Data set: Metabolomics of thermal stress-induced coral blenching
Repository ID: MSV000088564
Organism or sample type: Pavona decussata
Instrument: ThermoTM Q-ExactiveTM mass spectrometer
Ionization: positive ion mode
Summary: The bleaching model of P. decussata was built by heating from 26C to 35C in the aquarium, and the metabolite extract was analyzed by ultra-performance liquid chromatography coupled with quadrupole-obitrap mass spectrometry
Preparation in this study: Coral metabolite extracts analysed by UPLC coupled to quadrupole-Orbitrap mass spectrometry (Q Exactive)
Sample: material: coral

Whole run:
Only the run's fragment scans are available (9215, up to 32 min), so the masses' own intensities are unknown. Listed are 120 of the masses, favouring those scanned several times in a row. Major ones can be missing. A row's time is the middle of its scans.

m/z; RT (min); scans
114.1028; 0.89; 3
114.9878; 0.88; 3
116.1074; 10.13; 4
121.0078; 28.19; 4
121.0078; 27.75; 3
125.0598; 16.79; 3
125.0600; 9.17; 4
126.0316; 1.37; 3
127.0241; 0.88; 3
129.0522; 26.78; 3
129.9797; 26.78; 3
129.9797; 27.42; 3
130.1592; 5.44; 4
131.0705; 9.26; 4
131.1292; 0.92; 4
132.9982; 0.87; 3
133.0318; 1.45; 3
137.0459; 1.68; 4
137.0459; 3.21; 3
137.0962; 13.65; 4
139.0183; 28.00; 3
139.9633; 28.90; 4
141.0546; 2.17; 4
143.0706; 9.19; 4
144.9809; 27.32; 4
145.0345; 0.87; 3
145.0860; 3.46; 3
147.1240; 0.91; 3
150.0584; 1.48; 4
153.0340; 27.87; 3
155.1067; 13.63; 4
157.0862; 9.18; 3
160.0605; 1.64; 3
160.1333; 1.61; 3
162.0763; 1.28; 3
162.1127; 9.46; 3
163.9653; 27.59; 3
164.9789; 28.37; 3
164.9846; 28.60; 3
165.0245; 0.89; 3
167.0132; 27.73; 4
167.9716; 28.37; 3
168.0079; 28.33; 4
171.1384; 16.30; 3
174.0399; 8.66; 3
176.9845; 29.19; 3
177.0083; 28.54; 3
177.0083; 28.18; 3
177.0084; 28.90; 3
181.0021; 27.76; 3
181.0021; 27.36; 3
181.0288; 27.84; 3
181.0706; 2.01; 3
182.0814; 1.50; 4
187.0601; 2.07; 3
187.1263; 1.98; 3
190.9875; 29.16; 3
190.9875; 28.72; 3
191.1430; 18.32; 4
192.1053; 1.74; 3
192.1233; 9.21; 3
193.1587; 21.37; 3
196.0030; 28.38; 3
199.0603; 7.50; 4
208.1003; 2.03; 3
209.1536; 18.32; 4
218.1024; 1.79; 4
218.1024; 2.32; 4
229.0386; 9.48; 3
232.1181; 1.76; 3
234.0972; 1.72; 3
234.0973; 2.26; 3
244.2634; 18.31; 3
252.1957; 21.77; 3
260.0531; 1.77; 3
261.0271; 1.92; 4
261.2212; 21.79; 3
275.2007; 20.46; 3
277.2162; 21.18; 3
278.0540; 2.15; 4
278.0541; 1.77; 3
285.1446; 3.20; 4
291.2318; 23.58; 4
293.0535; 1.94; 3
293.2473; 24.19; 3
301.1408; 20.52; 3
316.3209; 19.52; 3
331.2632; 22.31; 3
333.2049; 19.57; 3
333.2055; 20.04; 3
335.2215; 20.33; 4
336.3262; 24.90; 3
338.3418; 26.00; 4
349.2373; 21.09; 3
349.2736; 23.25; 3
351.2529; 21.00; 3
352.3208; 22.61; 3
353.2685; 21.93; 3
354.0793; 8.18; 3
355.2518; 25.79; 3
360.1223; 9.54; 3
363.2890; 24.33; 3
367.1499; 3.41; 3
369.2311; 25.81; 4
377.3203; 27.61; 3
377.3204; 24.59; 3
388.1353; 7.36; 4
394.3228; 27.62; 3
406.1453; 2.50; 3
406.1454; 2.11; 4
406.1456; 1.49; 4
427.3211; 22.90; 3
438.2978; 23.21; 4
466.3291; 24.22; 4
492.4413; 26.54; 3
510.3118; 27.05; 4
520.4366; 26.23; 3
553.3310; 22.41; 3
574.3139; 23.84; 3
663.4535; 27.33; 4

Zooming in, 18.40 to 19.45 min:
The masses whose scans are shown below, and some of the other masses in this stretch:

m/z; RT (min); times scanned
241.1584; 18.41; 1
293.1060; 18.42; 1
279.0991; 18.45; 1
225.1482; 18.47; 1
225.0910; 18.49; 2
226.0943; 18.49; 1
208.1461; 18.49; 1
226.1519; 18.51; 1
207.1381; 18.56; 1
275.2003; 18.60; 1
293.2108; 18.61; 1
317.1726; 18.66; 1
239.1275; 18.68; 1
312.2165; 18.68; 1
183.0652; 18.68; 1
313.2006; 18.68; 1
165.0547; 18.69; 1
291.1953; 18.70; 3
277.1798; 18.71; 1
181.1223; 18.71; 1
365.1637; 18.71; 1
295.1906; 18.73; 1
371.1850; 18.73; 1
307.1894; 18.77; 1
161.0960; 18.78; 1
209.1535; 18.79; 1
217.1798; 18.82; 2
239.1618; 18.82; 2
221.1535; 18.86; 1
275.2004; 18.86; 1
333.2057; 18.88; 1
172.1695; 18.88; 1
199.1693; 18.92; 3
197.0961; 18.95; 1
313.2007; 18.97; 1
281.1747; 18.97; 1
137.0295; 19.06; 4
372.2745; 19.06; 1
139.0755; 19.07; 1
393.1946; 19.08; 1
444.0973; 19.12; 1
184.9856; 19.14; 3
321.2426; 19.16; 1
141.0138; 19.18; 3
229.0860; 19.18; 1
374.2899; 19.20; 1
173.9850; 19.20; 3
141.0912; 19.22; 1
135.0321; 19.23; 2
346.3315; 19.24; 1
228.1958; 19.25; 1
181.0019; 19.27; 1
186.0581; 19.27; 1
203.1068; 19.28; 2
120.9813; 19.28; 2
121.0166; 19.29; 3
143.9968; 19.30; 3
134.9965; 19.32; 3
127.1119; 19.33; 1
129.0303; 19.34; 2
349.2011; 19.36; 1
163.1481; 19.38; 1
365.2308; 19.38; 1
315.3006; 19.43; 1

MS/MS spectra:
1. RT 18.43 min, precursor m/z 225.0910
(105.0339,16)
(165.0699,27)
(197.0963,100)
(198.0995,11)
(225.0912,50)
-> Ion formula C15H13O2+; adduct and structure open.
Peaks:
  105.0339 C7H5O+
  165.0699 C13H9+
  197.0963 C14H13O+
  225.0912 precursor

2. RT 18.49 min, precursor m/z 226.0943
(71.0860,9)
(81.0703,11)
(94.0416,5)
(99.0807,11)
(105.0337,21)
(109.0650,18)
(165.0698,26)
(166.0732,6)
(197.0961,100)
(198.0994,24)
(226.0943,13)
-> Ion formula C15H13O2+; adduct and structure open. What was isolated is the M+1 isotope of that ion.

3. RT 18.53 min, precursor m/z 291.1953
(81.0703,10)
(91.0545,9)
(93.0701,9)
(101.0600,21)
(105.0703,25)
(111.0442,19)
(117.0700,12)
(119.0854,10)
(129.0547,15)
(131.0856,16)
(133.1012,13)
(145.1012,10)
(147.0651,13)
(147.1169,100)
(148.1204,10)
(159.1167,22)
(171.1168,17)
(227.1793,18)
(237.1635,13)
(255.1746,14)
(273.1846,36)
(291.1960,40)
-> Ion formula C18H27O3+; adduct and structure open.
Peaks:
  81.0703 C6H9+
  91.0545 C7H7+
  93.0701 C7H9+
  101.0600 C5H9O2+
  105.0703 C8H9+
  111.0442 C6H7O2+
  117.0700 C9H9+
  119.0854 C9H11+
  129.0547 C6H9O3+
  131.0856 C10H11+
  133.1012 C10H13+
  145.1012 C11H13+
  147.1169 C11H15+
  159.1167 C12H15+
  171.1168 C13H15+
  227.1793 C17H23+
  237.1635 C18H21+
  255.1746 C18H23O+
  273.1846 C18H25O2+
  291.1960 precursor

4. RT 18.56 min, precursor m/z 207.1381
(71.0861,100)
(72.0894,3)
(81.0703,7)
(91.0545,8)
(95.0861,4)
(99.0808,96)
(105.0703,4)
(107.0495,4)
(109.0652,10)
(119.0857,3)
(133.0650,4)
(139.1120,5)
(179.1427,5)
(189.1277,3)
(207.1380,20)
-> Ion formula C13H19O2+; adduct and structure open.
Peaks:
  71.0861 C5H11+
  81.0703 C6H9+
  91.0545 C7H7+
  99.0808 C6H11O+
  109.0652 C7H9O+
  139.1120 C9H15O+
  179.1427 C12H19O+
  207.1380 precursor

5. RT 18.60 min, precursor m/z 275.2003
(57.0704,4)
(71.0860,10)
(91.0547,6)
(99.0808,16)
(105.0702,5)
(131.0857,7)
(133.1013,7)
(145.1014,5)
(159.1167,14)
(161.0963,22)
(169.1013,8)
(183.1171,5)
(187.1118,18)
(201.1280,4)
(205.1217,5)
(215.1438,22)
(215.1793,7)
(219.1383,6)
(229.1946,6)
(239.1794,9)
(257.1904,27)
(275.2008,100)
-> Ion formula C18H27O2+; adduct and structure open.
Peaks:
  57.0704 C4H9+
  71.0860 C5H11+
  91.0547 C7H7+
  99.0808 C6H11O+
  105.0702 C8H9+
  131.0857 C10H11+
  133.1013 C10H13+
  145.1014 C11H13+
  159.1167 C12H15+
  161.0963 C11H13O+
  187.1118 C13H15O+
  201.1280 C14H17O+
  215.1438 C15H19O+
  215.1793 C16H23+
  219.1383 C14H19O2+
  239.1794 C18H23+
  257.1904 C18H25O+
  275.2008 precursor

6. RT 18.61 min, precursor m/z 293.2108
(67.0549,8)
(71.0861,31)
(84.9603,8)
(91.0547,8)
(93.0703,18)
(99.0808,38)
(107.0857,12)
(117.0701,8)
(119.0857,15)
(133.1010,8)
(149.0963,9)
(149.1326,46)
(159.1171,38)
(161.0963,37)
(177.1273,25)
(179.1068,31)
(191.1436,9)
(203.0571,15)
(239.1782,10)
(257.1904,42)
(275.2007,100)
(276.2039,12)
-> A weak lead: FA 18:4;O, C18H28O3, [M+H]+.
Peaks:
  67.0549 C5H7+
  71.0861 C5H11+
  91.0547 C7H7+
  93.0703 C7H9+
  99.0808 C6H11O+
  107.0857 C8H11+
  117.0701 C9H9+
  119.0857 C9H11+
  133.1010 C10H13+
  149.0963 C10H13O+
  149.1326 C11H17+
  159.1171 C12H15+
  161.0963 C11H13O+
  177.1273 C12H17O+
  179.1068 C11H15O2+
  191.1436 C13H19O+
  257.1904 C18H25O+
  275.2007 C18H27O2+

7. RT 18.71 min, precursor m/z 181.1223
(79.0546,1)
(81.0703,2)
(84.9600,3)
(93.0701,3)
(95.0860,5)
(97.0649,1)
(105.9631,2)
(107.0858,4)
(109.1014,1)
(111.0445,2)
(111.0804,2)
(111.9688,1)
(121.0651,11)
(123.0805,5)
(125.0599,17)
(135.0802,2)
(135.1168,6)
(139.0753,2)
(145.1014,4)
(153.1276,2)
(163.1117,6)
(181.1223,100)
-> C11H17O2+; most likely C11H16O2 as [M+H]+. No structure assigned.
Peaks:
  79.0546 C6H7+
  81.0703 C6H9+
  93.0701 C7H9+
  95.0860 C7H11+
  97.0649 C6H9O+
  107.0858 C8H11+
  109.1014 C8H13+
  111.0445 C6H7O2+
  111.0804 C7H11O+
  121.0651 C8H9O+
  123.0805 C8H11O+
  125.0599 C7H9O2+
  135.0802 C9H11O+
  135.1168 C10H15+
  139.0753 C8H11O2+
  145.1014 C11H13+
  153.1276 C10H17O+
  163.1117 C11H15O+
  181.1223 precursor

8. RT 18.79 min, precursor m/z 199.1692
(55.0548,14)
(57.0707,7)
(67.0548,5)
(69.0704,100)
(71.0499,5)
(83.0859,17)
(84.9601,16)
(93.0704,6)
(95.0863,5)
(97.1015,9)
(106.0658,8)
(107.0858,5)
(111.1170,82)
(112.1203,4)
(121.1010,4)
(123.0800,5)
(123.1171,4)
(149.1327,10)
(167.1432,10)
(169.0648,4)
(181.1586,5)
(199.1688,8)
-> Ion formula C12H23O2+; adduct and structure open.
Peaks:
  55.0548 C4H7+
  57.0707 C4H9+
  67.0548 C5H7+
  69.0704 C5H9+
  71.0499 C4H7O+
  83.0859 C6H11+
  93.0704 C7H9+
  95.0863 C7H11+
  97.1015 C7H13+
  107.0858 C8H11+
  111.1170 C8H15+
  121.1010 C9H13+
  123.1171 C9H15+
  149.1327 C11H17+
  167.1432 C11H19O+
  181.1586 C12H21O+
  199.1688 precursor

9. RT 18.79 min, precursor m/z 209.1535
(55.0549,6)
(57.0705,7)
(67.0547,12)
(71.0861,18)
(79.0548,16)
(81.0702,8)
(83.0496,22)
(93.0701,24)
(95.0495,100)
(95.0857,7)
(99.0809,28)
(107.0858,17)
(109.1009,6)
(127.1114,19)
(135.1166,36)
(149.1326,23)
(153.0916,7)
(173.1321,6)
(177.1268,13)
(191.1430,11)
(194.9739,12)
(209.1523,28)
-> Ion formula C13H21O2+; adduct and structure open.
Peaks:
  55.0549 C4H7+
  57.0705 C4H9+
  67.0547 C5H7+
  71.0861 C5H11+
  79.0548 C6H7+
  81.0702 C6H9+
  83.0496 C5H7O+
  93.0701 C7H9+
  95.0495 C6H7O+
  95.0857 C7H11+
  99.0809 C6H11O+
  107.0858 C8H11+
  109.1009 C8H13+
  127.1114 C8H15O+
  135.1166 C10H15+
  149.1326 C11H17+
  153.0916 C9H13O2+
  173.1321 C13H17+
  191.1430 C13H19O+
  209.1523 precursor

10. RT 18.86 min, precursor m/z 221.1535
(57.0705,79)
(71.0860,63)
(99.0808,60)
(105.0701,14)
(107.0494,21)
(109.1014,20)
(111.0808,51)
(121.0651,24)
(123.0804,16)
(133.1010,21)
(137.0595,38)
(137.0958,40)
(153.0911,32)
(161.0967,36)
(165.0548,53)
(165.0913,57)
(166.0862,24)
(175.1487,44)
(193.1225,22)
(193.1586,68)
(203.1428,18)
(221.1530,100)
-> Ion formula C14H21O2+; adduct and structure open.
Peaks:
  57.0705 C4H9+
  71.0860 C5H11+
  99.0808 C6H11O+
  105.0701 C8H9+
  107.0494 C7H7O+
  109.1014 C8H13+
  111.0808 C7H11O+
  121.0651 C8H9O+
  123.0804 C8H11O+
  133.1010 C10H13+
  137.0595 C8H9O2+
  137.0958 C9H13O+
  153.0911 C9H13O2+
  161.0967 C11H13O+
  165.0913 C10H13O2+
  175.1487 C13H19+
  193.1225 C12H17O2+
  193.1586 C13H21O+
  203.1428 C14H19O+
  221.1530 precursor

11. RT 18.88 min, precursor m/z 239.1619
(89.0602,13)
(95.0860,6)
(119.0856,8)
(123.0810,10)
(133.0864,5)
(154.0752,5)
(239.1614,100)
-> C12H24NaO3+; most likely C12H24O3 as [M+Na]+. No structure assigned. This ion alone may not settle the call.
Peaks:
  95.0860 C7H11+
  119.0856 C9H11+
  123.0810 C8H11O+
  239.1614 precursor

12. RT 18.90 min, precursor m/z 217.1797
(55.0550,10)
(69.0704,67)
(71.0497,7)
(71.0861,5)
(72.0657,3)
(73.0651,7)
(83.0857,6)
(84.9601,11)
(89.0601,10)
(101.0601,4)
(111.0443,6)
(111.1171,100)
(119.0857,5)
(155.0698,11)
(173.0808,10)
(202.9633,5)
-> Elutes with scan 11, and the two masses fit one molecule, C12H24O3, as [M+Na]+ there and [M+H]+ here. That would make the ion C12H25O3+.
Structure candidates for C12H24O3 [M+H]+, most likely first:
  CC(C)C(=O)OCC(C)(C)C(O)C(C)C (0.28)
  (1-hydroxy-2,2,4-trimethylpentan-3-yl) 2-methylpropanoate, CC(C)C(=O)OC(C(C)C)C(C)(C)CO (0.07)
  3-hydroxy-2,4,4-trimethylpentyl 2-methylpropanoate, CC(C)C(=O)OCC(C)C(O)C(C)(C)C (0.03)
  CC(C)C(=O)OC(C(C)CO)C(C)(C)C (0.03)
  none of these (0.59)
Peaks:
  55.0550 C4H7+
  69.0704 C5H9+
  71.0497 C4H7O+
  71.0861 C5H11+
  73.0651 C4H9O+
  83.0857 C6H11+
  101.0601 C5H9O2+
  111.1171 C8H15+
  119.0857 C9H11+

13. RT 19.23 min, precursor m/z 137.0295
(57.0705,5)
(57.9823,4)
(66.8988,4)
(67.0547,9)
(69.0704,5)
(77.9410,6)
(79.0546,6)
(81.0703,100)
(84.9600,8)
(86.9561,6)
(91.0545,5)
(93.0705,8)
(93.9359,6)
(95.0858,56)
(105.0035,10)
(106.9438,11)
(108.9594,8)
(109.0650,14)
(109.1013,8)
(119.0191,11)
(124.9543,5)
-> Mass differences fit H2O to 119.0191, CH4O to 105.0035. Low-mass fragments fit 91.0545 C7H7+.

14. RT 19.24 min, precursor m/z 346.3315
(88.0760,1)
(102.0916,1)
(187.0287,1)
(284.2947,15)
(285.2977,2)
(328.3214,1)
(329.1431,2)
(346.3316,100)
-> [M+H]+ of C20H43NO3; a weak lead is 2-[2-(2-hydroxyethoxy)ethyl-tetradecylamino]ethanol, CCCCCCCCCCCCCCN(CCO)CCOCCO or something close to it.
Peaks:
  88.0760 C4H10NO+
  284.2947 C18H38NO+
  328.3214 C20H42NO2+
  346.3316 precursor

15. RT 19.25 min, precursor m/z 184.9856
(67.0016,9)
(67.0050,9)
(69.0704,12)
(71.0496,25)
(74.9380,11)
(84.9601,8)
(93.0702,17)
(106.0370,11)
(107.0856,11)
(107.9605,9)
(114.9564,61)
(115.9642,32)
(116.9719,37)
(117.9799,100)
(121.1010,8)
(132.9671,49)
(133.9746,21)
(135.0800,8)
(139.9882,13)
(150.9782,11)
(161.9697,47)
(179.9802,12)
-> Reads as inorganic or metal-containing ion.

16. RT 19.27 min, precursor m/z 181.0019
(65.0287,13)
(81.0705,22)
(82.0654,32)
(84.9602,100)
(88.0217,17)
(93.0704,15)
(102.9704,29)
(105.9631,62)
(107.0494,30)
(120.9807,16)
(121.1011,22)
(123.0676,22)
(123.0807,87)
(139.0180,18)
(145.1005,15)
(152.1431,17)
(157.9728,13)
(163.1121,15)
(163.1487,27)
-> Reads as inorganic or metal-containing ion. A better scan would help confirm this.

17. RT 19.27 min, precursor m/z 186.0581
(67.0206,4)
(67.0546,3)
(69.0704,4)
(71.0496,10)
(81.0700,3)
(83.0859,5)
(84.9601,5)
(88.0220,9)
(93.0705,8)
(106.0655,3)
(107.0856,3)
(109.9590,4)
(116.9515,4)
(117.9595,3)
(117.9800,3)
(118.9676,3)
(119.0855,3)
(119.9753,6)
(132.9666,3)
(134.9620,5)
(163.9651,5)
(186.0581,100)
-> Best ion formula, uncertain: C8H12NO2S+.

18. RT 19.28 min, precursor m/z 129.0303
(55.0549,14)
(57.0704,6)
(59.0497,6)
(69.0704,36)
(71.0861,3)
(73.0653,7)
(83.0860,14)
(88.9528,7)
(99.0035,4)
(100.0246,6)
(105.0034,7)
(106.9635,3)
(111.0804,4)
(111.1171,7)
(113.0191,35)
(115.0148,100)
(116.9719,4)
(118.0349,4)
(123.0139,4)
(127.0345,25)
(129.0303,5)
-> Not annotated.

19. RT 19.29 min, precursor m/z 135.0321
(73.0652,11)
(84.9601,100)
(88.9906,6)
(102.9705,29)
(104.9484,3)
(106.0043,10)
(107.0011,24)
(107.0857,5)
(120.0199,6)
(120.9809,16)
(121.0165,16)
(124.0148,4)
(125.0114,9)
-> Probably not a sample metabolite as such: magnesium adduct ion, MgC3H11O2S+.

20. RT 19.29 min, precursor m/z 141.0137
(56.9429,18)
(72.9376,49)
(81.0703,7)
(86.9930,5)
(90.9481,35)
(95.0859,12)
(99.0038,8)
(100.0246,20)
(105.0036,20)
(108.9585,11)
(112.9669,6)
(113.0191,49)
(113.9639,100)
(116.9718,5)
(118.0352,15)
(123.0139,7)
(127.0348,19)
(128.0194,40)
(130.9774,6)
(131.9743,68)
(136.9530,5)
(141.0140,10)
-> Reads as inorganic or metal-containing ion.

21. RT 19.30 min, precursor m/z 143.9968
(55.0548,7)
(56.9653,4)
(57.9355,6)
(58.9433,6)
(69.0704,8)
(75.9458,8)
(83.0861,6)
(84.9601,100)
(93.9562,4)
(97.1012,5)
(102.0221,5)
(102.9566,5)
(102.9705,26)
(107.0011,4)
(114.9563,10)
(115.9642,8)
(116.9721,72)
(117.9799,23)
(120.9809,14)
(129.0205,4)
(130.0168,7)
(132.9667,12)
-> Reads as inorganic or metal-containing ion.

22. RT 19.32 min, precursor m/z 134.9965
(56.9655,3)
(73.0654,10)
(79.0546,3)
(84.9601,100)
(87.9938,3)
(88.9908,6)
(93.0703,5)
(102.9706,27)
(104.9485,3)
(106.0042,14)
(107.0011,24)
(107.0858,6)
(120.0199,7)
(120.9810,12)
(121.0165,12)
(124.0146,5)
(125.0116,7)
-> Reads as metal adduct ion.

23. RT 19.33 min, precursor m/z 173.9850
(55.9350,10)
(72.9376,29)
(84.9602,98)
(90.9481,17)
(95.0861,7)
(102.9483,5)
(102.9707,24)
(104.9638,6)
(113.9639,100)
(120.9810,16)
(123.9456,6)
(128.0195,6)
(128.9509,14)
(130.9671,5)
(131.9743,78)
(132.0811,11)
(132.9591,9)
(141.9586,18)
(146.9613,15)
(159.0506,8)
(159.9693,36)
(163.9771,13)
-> Reads as inorganic or metal-containing ion.

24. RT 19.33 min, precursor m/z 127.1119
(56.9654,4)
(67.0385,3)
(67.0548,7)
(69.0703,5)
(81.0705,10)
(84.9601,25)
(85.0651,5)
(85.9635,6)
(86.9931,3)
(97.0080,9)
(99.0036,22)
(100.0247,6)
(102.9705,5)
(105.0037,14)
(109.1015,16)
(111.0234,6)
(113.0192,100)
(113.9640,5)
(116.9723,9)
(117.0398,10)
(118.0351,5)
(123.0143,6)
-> C8H15O+; most likely C8H14O as [M+H]+. No structure assigned. Much of the strong signal is not assigned to this ion.

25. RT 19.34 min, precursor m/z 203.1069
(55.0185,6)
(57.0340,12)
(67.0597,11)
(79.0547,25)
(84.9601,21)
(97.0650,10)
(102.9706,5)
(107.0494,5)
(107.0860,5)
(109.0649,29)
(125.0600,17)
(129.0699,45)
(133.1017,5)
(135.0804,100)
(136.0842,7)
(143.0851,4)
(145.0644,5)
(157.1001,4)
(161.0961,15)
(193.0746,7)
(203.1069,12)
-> Ion formula C13H15O2+; adduct and structure open.
Peaks:
  55.0185 C3H3O+
  57.0340 C3H5O+
  79.0547 C6H7+
  97.0650 C6H9O+
  107.0494 C7H7O+
  107.0860 C8H11+
  109.0649 C7H9O+
  125.0600 C7H9O2+
  129.0699 C10H9+
  133.1017 C10H13+
  135.0804 C9H11O+
  143.0851 C11H11+
  145.0644 C10H9O+
  161.0961 C11H13O+
  203.1069 precursor

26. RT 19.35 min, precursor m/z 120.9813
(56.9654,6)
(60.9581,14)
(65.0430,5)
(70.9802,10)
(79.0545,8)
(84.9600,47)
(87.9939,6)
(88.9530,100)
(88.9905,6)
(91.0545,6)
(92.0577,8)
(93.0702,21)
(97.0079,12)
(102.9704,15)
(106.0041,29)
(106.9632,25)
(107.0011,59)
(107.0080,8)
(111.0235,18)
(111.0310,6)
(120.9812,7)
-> Mass differences fit H2O to 102.9704, 2 H2O to 84.9600.

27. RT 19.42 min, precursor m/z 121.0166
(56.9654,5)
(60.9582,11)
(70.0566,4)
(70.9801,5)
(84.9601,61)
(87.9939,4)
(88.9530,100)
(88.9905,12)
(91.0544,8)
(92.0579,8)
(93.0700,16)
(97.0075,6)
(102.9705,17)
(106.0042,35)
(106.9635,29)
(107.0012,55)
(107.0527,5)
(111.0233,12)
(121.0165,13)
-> Mass differences fit CH4O to 88.9905.

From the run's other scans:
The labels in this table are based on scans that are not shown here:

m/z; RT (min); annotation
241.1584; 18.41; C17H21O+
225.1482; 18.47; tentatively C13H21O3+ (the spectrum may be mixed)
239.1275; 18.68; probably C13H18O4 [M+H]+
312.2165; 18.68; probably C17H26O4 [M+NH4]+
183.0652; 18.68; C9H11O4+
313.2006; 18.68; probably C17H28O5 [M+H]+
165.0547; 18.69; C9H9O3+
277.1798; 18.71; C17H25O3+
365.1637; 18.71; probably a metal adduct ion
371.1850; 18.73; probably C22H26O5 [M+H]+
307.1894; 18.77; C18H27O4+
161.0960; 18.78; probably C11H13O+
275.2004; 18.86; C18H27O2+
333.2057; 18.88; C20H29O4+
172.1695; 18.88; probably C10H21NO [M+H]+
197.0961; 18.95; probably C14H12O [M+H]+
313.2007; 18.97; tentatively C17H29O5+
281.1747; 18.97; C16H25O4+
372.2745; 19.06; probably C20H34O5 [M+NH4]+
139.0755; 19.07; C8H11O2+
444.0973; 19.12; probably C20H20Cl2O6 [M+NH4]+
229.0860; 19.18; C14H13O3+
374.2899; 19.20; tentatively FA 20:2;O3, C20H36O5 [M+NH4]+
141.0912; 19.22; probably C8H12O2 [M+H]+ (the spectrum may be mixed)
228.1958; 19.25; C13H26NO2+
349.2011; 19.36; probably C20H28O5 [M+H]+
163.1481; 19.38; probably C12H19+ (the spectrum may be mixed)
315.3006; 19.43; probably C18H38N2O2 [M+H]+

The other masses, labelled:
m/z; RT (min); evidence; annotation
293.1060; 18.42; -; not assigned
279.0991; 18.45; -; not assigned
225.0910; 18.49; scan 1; C15H13O2+
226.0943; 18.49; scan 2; perhaps an isotope peak of C15H13O2+
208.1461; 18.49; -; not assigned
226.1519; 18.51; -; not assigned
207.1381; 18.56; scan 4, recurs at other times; C13H19O2+ (perhaps background, or a peak's tail)
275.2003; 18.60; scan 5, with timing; probably [M+H-H2O]+ of the molecule that gives 293.2108 (tentatively FA 18:4;O)
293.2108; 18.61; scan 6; tentatively FA 18:4;O, C18H28O3 [M+H]+
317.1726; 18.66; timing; probably [M+Na]+ of the molecule that gives 312.2165 (C17H26O4)
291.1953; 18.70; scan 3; C18H27O3+
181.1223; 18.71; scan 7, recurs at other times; probably C11H16O2 [M+H]+ (perhaps background, or a peak's tail)
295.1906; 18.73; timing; probably [M+H]+ of the molecule that gives 312.2165 (C17H26O4)
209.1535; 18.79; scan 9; C13H21O2+
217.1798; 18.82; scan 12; probably C12H24O3 [M+H]+
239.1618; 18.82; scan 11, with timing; probably [M+Na]+ of the molecule that gives 217.1798 (C12H24O3)
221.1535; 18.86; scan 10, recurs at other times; C14H21O2+ (perhaps background, or a peak's tail)
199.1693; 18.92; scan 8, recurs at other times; C12H23O2+ (perhaps background, or a peak's tail)
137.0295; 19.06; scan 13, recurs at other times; not assigned (perhaps background, or a peak's tail)
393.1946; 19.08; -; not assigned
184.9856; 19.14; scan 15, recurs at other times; probably an inorganic or metal-containing ion (perhaps background, or a peak's tail)
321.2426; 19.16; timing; probably [M+H-2H2O]+ of the molecule that gives 374.2899 (tentatively FA 20:2;O3)
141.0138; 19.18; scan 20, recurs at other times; probably an inorganic or metal-containing ion (perhaps background, or a peak's tail)
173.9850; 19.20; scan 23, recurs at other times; probably an inorganic or metal-containing ion (perhaps background, or a peak's tail)
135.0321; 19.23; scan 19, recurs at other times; probably a magnesium adduct ion (perhaps background, or a peak's tail)
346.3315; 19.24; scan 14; tentatively 2-[2-(2-hydroxyethoxy)ethyl-tetradecylamino]ethanol or an isomer, C20H43NO3 [M+H]+, usually a lab contaminant
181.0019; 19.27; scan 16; probably an inorganic or metal-containing ion
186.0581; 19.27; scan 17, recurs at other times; tentatively C8H12NO2S+ (perhaps background, or a peak's tail)
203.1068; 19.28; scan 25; C13H15O2+
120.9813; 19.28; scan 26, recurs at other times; not assigned (perhaps background, or a peak's tail)
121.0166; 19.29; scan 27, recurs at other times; not assigned (perhaps background, or a peak's tail)
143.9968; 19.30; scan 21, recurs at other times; probably an inorganic or metal-containing ion (perhaps background, or a peak's tail)
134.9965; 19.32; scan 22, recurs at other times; probably a metal adduct ion (perhaps background, or a peak's tail)
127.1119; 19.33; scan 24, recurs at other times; probably C8H14O [M+H]+ (the spectrum may be mixed) (perhaps background, or a peak's tail)
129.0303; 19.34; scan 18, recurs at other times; not assigned (perhaps background, or a peak's tail)
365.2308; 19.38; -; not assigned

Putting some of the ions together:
- At 18.61 min, 2 masses probably come from one molecule, tentatively FA 18:4;O (C18H28O3): 293.2108 [M+H]+ and 275.2003 [M+H-H2O]+.
- At 18.68 min, 3 masses probably come from one molecule, C17H26O4: 312.2165 [M+NH4]+, 295.1906 [M+H]+ and 317.1726 [M+Na]+.
- At 18.82 min, 2 masses probably come from one molecule, C12H24O3: 217.1798 [M+H]+ and 239.1618 [M+Na]+.
- At 19.20 min, 2 masses probably come from one molecule, tentatively FA 20:2;O3 (C20H36O5): 374.2899 [M+NH4]+ and 321.2426 [M+H-2H2O]+.